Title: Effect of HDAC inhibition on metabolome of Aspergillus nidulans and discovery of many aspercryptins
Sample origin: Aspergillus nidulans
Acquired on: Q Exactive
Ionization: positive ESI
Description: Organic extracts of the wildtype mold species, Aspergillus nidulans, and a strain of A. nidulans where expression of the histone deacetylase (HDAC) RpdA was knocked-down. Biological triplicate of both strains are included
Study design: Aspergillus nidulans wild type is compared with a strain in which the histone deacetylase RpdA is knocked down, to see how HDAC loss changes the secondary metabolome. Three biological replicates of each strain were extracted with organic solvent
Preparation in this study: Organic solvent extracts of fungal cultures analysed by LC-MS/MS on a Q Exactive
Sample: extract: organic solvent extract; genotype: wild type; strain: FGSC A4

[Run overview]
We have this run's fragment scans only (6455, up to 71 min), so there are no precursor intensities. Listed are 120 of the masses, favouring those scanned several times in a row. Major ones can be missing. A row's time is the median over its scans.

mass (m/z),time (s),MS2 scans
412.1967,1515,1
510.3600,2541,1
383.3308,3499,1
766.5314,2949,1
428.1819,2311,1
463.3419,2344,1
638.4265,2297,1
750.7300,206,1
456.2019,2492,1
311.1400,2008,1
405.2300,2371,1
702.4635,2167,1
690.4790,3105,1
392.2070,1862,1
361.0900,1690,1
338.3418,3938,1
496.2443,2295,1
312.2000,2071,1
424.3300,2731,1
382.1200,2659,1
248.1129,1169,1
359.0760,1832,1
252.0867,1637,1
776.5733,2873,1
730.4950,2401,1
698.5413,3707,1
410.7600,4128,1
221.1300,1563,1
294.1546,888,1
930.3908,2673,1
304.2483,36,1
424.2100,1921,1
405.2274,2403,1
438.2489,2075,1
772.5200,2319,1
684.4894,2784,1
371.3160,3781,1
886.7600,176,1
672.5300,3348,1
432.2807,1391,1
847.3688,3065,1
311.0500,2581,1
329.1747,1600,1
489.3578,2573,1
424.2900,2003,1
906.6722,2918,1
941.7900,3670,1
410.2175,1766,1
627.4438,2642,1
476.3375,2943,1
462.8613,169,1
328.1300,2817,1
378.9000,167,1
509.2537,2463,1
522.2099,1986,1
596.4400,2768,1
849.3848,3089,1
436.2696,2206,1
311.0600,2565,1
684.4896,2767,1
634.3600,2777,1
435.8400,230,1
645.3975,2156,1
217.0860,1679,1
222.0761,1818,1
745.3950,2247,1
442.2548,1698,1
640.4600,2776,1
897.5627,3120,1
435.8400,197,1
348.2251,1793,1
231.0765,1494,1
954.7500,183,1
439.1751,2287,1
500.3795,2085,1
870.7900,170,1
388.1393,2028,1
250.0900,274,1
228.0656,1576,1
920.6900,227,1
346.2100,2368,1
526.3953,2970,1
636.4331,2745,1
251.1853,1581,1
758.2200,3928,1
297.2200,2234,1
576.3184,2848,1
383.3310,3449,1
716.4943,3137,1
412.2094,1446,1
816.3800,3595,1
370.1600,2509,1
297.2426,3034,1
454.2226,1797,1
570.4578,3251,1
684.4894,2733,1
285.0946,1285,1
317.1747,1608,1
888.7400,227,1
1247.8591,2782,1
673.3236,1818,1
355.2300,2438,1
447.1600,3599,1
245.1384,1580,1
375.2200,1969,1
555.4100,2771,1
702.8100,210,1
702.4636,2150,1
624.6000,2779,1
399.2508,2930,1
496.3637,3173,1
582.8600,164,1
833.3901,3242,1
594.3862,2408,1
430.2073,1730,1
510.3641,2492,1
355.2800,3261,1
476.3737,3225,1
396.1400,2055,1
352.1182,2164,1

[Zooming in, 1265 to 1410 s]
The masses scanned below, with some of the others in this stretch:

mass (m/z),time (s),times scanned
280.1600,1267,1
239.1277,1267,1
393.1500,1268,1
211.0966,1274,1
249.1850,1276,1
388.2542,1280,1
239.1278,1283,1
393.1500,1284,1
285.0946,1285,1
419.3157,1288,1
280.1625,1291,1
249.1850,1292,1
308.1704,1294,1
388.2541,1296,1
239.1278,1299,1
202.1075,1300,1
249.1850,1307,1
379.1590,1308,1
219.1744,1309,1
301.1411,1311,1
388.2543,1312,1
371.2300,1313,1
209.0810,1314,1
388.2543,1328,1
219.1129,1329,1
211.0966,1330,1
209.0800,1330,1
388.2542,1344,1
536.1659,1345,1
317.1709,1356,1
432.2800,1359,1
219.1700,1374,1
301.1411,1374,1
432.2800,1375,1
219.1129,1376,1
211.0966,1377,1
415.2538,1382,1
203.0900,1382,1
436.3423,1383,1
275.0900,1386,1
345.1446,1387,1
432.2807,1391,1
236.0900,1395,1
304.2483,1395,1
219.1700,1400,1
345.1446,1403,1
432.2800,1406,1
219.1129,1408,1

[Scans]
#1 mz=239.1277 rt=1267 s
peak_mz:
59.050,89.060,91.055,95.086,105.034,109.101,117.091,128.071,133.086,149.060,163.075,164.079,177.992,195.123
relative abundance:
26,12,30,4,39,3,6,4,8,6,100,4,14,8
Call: Fragments: 163.075 C10H11O2+, 105.034 C7H5O+. C13H19O4+; most likely C13H18O4 as [M+H]+. No structure assigned. (p = 0.99)

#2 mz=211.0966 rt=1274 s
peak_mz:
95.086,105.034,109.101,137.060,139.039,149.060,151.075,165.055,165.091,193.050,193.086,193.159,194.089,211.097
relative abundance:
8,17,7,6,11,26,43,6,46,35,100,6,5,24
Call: Assigned product ions: 193.086 C11H13O3+, 165.091 C10H13O2+, 151.075 C9H11O2+, 149.060 C9H9O2+, 139.039 C7H7O3+, 105.034 C7H5O+. C11H15O4+; most likely C11H14O4 as [M+H]+. No structure assigned. (p = 0.94)

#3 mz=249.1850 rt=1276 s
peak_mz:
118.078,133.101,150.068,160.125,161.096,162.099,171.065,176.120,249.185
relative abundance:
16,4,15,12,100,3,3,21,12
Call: Composition C16H25O2+; not identified further. (p = 0.98)

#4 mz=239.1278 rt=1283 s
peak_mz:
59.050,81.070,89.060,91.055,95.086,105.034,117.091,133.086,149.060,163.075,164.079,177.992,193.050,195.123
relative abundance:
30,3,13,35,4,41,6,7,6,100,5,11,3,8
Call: Assigned product ions: 163.075 C10H11O2+, 105.034 C7H5O+, 91.055 C7H7+. C13H19O4+; most likely C13H18O4 as [M+H]+. No structure assigned. (p = 1.00) Likely class: Benzene and substituted derivatives.

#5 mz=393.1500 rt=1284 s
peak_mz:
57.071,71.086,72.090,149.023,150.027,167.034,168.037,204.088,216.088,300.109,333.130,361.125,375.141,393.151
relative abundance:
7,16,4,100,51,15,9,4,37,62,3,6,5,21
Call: Peaks explained: 361.125 C15H17N6O5+, 300.109 C14H14N5O3+, 167.034 C8H7O4+, 149.023 C8H5O3+, 71.086 C5H11+, 57.071 C4H9+. Tentatively COC(=O)NC(C(=O)OC)C(O)Cc1c(C)nc2n(C)c3nc[nH]c3c(=O)n12 (C16H20N6O6, [M+H]+). (p = 0.62).
Chance of each structure for C16H20N6O6 [M+H]+:
  COC(=O)NC(C(=O)OC)C(O)Cc1c(C)nc2n(C)c3nc[nH]c3c(=O)n12 0.62
  something else 0.38

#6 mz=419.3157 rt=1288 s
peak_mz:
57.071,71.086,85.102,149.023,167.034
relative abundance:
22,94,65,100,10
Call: Fragment formulas: 149.023 C8H5O3+, 85.102 C6H13+, 71.086 C5H11+, 57.071 C4H9+. Composition C26H43O4+; not identified further. (p = 1.00) Likely class: Benzene and substituted derivatives.

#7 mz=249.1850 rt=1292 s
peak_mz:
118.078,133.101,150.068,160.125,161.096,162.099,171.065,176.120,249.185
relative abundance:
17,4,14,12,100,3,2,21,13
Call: Composition C16H25O2+; not identified further. (p = 0.98)

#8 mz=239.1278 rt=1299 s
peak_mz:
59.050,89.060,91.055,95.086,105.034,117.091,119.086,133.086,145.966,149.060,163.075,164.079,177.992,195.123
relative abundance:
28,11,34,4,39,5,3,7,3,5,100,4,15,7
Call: Assigned ions: 163.075 C10H11O2+, 133.086 C6H13O3+, 105.034 C7H5O+, 91.055 C7H7+, 89.060 C4H9O2+, 59.050 C3H7O+. C13H19O4+; most likely C13H18O4 as [M+H]+. No structure assigned. (p = 1.00) Likely class: Benzene and substituted derivatives.

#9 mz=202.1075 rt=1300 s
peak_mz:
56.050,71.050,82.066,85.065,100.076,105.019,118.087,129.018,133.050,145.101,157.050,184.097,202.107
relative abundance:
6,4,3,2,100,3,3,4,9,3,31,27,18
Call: Assigned product ions: 184.097 C9H14NO3+, 157.050 C7H9O4+, 133.050 C5H9O4+, 129.018 C5H5O4+, 100.076 C5H10NO+, 56.050 C3H6N+. C9H16NO4+; most likely C9H15NO4 as [M+H]+. No structure assigned. (p = 0.93).
Chance of each structure for C9H15NO4 [M+H]+:
  5-(3-oxobutanoylamino)pentanoic acid, CC(=O)CC(=O)NCCCCC(=O)O 0.10
  something else 0.90

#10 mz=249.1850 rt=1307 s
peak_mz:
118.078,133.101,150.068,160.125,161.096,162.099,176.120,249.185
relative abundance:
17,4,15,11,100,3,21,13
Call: Composition C16H25O2+; not identified further. (p = 0.98)

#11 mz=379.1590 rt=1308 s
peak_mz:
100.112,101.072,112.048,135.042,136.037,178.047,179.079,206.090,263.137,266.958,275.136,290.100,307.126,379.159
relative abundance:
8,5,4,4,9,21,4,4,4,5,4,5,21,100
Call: Small ions: 101.072 C4H9N2O+, 100.112 C6H14N+.

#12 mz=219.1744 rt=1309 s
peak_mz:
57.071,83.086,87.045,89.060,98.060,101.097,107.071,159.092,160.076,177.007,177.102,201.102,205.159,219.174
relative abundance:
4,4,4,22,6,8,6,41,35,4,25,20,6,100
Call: Ion formula probably C15H23O+. Much of the strong signal is not assigned to this ion.

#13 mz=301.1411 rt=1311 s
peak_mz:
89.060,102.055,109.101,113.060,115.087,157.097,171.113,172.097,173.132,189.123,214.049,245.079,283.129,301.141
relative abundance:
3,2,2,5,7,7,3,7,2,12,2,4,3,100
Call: Precursor loses C4H8 to 245.079. Ion formula probably C16H22NaO4+. A better scan would help confirm this.

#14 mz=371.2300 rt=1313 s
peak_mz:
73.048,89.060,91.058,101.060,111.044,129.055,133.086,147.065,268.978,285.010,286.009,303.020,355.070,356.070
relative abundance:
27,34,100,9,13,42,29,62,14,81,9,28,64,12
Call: Reads as siloxane background ion. (p = 0.95)

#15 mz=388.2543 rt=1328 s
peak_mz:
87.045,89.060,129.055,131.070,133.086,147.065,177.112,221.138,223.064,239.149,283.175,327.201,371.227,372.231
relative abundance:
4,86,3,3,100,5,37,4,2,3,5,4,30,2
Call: Assigned ions: 177.112 C8H17O4+, 133.086 C6H13O3+, 89.060 C4H9O2+. Best structure, with high confidence: Octaethylene glycol, OCCOCCOCCOCCOCCOCCOCCOCCO (C16H34O9, [M+NH4]+). (p = 0.90). Likely class: Organooxygen compounds.
Chance of each structure for C16H34O9 [M+NH4]+:
  Octaethylene glycol, OCCOCCOCCOCCOCCOCCOCCOCCO 0.90
  something else 0.10

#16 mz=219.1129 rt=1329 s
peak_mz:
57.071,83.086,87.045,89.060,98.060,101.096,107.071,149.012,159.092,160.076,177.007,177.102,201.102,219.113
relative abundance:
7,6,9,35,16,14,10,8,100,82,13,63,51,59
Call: Precursor loses H2O to 201.102, C2H2O to 177.102, C2H4O2 to 159.092. Fragments: 177.102 C10H13N2O+, 160.076 C10H10NO+, 159.092 C10H11N2+. [M+H]+ of C12H14N2O2; a weak lead is N-Acetylserotonin, CC(=O)NCCc1c[nH]c2ccc(O)cc12 or something close to it. (p = 0.69).
Chance of each structure for C12H14N2O2 [M+H]+:
  N-Acetylserotonin, CC(=O)NCCc1c[nH]c2ccc(O)cc12 0.29
  something else 0.71

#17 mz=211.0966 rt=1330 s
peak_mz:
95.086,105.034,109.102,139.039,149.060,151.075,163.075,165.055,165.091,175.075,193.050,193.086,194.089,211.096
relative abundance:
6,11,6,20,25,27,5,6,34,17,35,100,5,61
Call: Precursor loses H2O to 193.086, 2 H2O to 175.075, CH2O2 to 165.091, C2H4O2 to 151.075. C11H15O4+; most likely C11H14O4 as [M+H]+. No structure assigned. (p = 0.90)

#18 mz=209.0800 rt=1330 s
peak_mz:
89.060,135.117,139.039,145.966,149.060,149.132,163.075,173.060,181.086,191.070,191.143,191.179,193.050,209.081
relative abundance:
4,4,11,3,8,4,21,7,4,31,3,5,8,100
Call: Fragments: 193.050 C10H9O4+, 191.070 C11H11O3+, 173.060 C11H9O2+, 163.075 C10H11O2+, 149.060 C9H9O2+, 139.039 C7H7O3+. Ion formula probably C11H13O4+. (p = 0.82)

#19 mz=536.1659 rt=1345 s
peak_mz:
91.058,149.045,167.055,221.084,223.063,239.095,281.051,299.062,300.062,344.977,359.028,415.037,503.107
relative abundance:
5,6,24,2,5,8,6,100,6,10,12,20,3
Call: Reads as siloxane background ion. (p = 0.95)

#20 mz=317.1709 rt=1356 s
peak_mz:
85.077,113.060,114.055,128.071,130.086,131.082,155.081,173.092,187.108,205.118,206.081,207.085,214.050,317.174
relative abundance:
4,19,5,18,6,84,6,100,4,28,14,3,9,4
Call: Assigned ions: 205.118 C8H17N2O4+, 173.092 C7H13N2O3+, 131.082 C5H11N2O2+, 113.060 C6H9O2+. C14H25N2O6+; most likely C14H24N2O6 as [M+H]+. No structure assigned. (p = 0.96). Likely class: Carboxylic acids and derivatives.
Chance of each structure for C14H24N2O6 [M+H]+:
  COC(=O)C(CCCN(O)C(=O)C=C(C)CCO)NC(C)=O (in silico) 0.19
  something else 0.81

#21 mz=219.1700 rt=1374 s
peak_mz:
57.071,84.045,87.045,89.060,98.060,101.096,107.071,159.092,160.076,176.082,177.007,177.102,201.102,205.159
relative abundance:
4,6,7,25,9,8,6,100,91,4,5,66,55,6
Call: Small ions: 107.071 C4H11O3+, 101.096 C6H13O+, 89.060 C4H9O2+, 87.045 C4H7O2+.

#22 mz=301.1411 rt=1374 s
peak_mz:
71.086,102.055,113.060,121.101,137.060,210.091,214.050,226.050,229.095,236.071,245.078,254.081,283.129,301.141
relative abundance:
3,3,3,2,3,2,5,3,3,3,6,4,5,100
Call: Precursor loses C4H8 to 245.078. Assigned ions: 245.078 C12H14NaO4+, 71.086 C5H11+. C16H22NaO4+; most likely C16H22O4 as [M+Na]+. No structure assigned.

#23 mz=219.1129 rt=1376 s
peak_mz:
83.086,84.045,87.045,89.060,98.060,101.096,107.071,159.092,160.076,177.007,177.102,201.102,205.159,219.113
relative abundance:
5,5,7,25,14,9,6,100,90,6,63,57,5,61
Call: Precursor loses H2O to 201.102, C2H2O to 177.102, C2H4O2 to 159.092. Fragment formulas: 201.102 C12H13N2O+, 177.102 C10H13N2O+, 160.076 C10H10NO+, 159.092 C10H11N2+. [M+H]+ of C12H14N2O2; a weak lead is N-Acetylserotonin, CC(=O)NCCc1c[nH]c2ccc(O)cc12 or something close to it. (p = 0.69).
Chance of each structure for C12H14N2O2 [M+H]+:
  N-Acetylserotonin, CC(=O)NCCc1c[nH]c2ccc(O)cc12 0.29
  something else 0.71

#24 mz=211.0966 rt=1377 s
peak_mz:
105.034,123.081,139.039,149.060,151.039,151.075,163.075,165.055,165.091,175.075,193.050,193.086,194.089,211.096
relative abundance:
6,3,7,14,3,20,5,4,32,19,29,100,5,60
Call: Fragments: 193.086 C11H13O3+, 165.091 C10H13O2+, 151.075 C9H11O2+. C11H15O4+; most likely C11H14O4 as [M+H]+. No structure assigned. (p = 0.95)

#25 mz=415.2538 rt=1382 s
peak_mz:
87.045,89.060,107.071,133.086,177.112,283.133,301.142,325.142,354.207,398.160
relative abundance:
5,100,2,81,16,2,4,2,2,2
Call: Peaks explained: 177.112 C8H17O4+, 133.086 C6H13O3+, 89.060 C4H9O2+. C18H38O10, [M+H]+: Nonaethylene glycol or an isomer (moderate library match). OCCOCCOCCOCCOCCOCCOCCOCCOCCO. Class: Organic oxygen compounds > Organooxygen compounds.

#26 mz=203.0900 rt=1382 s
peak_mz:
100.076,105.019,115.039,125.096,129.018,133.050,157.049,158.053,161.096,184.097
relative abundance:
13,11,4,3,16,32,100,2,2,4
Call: Precursor loses C2H6O to 157.049. Small ions: 105.019 C3H5O4+, 100.076 C5H10NO+.

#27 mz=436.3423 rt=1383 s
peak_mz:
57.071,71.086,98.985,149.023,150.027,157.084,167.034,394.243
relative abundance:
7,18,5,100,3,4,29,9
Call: Fragments: 167.034 C8H7O4+, 149.023 C8H5O3+. C26H46NO4+; most likely C26H42O4 as [M+NH4]+. No structure assigned. (p = 0.92). Likely class: Benzene and substituted derivatives.
Chance of each structure for C26H42O4 [M+NH4]+:
  Dinonyl phthalate, CCCCCCCCCOC(=O)c1ccccc1C(=O)OCCCCCCCCC 0.11
  Octyl decyl phthalate, CCCCCCCCCCOC(=O)c1ccccc1C(=O)OCCCCCCCC 0.05
  1-O-heptyl 2-O-undecyl benzene-1,2-dicarboxylate, CCCCCCCCCCCOC(=O)c1ccccc1C(=O)OCCCCCCC 0.04
  bis(2-ethylheptyl) benzene-1,2-dicarboxylate, CCCCCC(CC)COC(=O)c1ccccc1C(=O)OCC(CC)CCCCC 0.03
  something else 0.77

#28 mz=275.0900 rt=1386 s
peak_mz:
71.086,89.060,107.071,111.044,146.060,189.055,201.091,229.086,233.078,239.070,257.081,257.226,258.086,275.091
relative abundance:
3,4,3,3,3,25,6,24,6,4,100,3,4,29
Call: Fragment formulas: 257.081 C15H13O4+, 229.086 C14H13O3+, 189.055 C11H9O3+. C15H15O5+; most likely C15H14O5 as [M+H]+. No structure assigned. (p = 0.96)

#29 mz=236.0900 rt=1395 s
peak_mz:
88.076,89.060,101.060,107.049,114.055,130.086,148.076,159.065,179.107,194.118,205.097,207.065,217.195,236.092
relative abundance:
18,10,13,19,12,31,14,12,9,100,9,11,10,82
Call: Small ions: 114.055 C5H8NO2+, 107.049 C7H7O+, 101.060 C5H9O2+, 89.060 C4H9O2+, 88.076 C4H10NO+.

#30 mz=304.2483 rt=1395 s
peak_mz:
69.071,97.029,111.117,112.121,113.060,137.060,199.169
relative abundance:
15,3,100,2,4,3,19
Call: Fragments: 199.169 C12H23O2+, 111.117 C8H15+, 69.071 C5H9+. Composition C16H34NO4+; not identified further. (p = 1.00) Likely class: Carboxylic acids and derivatives.

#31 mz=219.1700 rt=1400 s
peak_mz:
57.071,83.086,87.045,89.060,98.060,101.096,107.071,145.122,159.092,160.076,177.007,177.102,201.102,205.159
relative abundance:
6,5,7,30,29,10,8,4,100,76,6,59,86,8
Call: Small ions: 107.071 C4H11O3+, 101.096 C6H13O+, 89.060 C4H9O2+, 87.045 C4H7O2+, 57.071 C4H9+.

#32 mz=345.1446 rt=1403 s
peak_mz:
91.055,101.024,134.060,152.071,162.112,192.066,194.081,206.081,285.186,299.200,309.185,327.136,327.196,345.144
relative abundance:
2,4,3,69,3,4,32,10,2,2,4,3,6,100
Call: Assigned product ions: 206.081 C11H12NO3+, 194.081 C10H12NO3+, 192.066 C10H10NO3+, 152.071 C8H10NO2+. Composition C18H21N2O5+; not identified further. (p = 0.99)

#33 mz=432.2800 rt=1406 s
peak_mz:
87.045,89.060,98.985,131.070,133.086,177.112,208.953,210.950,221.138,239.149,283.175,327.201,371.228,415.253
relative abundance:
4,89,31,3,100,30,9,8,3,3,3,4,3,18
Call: Precursor loses NH3 to 415.253. Assigned ions: 415.253 C18H39O10+, 177.112 C8H17O4+, 133.086 C6H13O3+, 89.060 C4H9O2+. [M+NH4]+ of C18H38O10, probably Nonaethylene glycol, OCCOCCOCCOCCOCCOCCOCCOCCOCCO. (p = 0.86). Likely class: Organooxygen compounds.
Chance of each structure for C18H38O10 [M+NH4]+:
  Nonaethylene glycol, OCCOCCOCCOCCOCCOCCOCCOCCOCCO 0.86
  something else 0.14

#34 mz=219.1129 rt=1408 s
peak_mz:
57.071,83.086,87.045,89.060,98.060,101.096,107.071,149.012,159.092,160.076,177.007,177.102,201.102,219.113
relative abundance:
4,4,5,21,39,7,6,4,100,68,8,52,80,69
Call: Precursor loses H2O to 201.102, C2H2O to 177.102, C2H4O2 to 159.092. Assigned product ions: 201.102 C12H13N2O+, 177.102 C10H13N2O+, 160.076 C10H10NO+, 159.092 C10H11N2+. [M+H]+ of C12H14N2O2; a weak lead is N-Acetylserotonin, CC(=O)NCCc1c[nH]c2ccc(O)cc12 or something close to it. (p = 0.69).
Chance of each structure for C12H14N2O2 [M+H]+:
  N-Acetylserotonin, CC(=O)NCCc1c[nH]c2ccc(O)cc12 0.29
  something else 0.71

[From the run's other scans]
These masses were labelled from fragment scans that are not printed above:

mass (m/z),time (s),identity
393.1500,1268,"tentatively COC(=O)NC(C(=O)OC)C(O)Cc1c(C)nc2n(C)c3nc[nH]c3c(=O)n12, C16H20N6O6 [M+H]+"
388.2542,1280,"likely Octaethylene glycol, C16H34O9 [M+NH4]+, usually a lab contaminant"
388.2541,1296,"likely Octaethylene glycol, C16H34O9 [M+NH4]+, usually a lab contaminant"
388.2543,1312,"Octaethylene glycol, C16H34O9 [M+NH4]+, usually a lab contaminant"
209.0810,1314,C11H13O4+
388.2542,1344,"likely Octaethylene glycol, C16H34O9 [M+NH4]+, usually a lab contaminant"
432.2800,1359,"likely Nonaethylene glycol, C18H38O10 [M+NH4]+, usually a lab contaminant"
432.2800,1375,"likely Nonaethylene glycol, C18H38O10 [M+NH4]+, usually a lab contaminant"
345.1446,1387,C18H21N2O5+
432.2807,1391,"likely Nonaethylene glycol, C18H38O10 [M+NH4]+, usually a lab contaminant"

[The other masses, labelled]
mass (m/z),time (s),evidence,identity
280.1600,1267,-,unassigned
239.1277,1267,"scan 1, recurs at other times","probably C13H18O4 [M+H]+ (perhaps background, or a peak's tail)"
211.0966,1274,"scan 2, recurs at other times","probably C11H14O4 [M+H]+ (perhaps background, or a peak's tail)"
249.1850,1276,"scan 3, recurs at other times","C16H25O2+ (perhaps background, or a peak's tail)"
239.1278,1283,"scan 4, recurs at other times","probably C13H18O4 [M+H]+ (perhaps background, or a peak's tail)"
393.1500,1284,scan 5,"tentatively COC(=O)NC(C(=O)OC)C(O)Cc1c(C)nc2n(C)c3nc[nH]c3c(=O)n12, C16H20N6O6 [M+H]+"
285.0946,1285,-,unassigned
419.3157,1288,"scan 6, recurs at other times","C26H43O4+ (perhaps background, or a peak's tail)"
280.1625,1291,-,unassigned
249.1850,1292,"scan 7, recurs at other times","C16H25O2+ (perhaps background, or a peak's tail)"
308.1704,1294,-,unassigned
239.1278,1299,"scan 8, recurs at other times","probably C13H18O4 [M+H]+ (perhaps background, or a peak's tail)"
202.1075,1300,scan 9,probably C9H15NO4 [M+H]+
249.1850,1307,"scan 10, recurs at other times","C16H25O2+ (perhaps background, or a peak's tail)"
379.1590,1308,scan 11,unassigned
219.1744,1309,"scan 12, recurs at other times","tentatively C15H23O+ (the spectrum may be mixed) (perhaps background, or a peak's tail)"
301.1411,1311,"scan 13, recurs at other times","tentatively C16H22NaO4+ (perhaps background, or a peak's tail)"
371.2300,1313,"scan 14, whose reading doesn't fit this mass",unassigned
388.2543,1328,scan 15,"Octaethylene glycol, C16H34O9 [M+NH4]+, usually a lab contaminant"
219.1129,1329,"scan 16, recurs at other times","tentatively N-Acetylserotonin or an isomer, C12H14N2O2 [M+H]+ (perhaps background, or a peak's tail)"
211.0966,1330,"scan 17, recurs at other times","probably C11H14O4 [M+H]+ (perhaps background, or a peak's tail)"
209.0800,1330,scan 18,tentatively C11H13O4+
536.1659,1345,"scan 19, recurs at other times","probably a siloxane background ion (perhaps background, or a peak's tail)"
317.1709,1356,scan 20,probably C14H24N2O6 [M+H]+
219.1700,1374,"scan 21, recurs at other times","unassigned (perhaps background, or a peak's tail)"
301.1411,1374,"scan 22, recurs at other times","probably C16H22O4 [M+Na]+ (perhaps background, or a peak's tail)"
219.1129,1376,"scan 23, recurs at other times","tentatively N-Acetylserotonin or an isomer, C12H14N2O2 [M+H]+ (perhaps background, or a peak's tail)"
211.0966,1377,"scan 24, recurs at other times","probably C11H14O4 [M+H]+ (perhaps background, or a peak's tail)"
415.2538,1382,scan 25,"tentatively Nonaethylene glycol or an isomer, C18H38O10 [M+H]+, usually a lab contaminant"
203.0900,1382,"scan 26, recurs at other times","unassigned (perhaps background, or a peak's tail)"
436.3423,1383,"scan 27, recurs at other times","probably C26H42O4 [M+NH4]+ (perhaps background, or a peak's tail)"
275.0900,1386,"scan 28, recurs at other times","probably C15H14O5 [M+H]+ (perhaps background, or a peak's tail)"
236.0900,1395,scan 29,unassigned
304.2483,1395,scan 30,C16H34NO4+
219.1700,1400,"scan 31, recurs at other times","unassigned (perhaps background, or a peak's tail)"
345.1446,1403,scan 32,C18H21N2O5+
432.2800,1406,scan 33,"likely Nonaethylene glycol, C18H38O10 [M+NH4]+, usually a lab contaminant"
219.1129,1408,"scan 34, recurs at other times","tentatively N-Acetylserotonin or an isomer, C12H14N2O2 [M+H]+ (perhaps background, or a peak's tail)"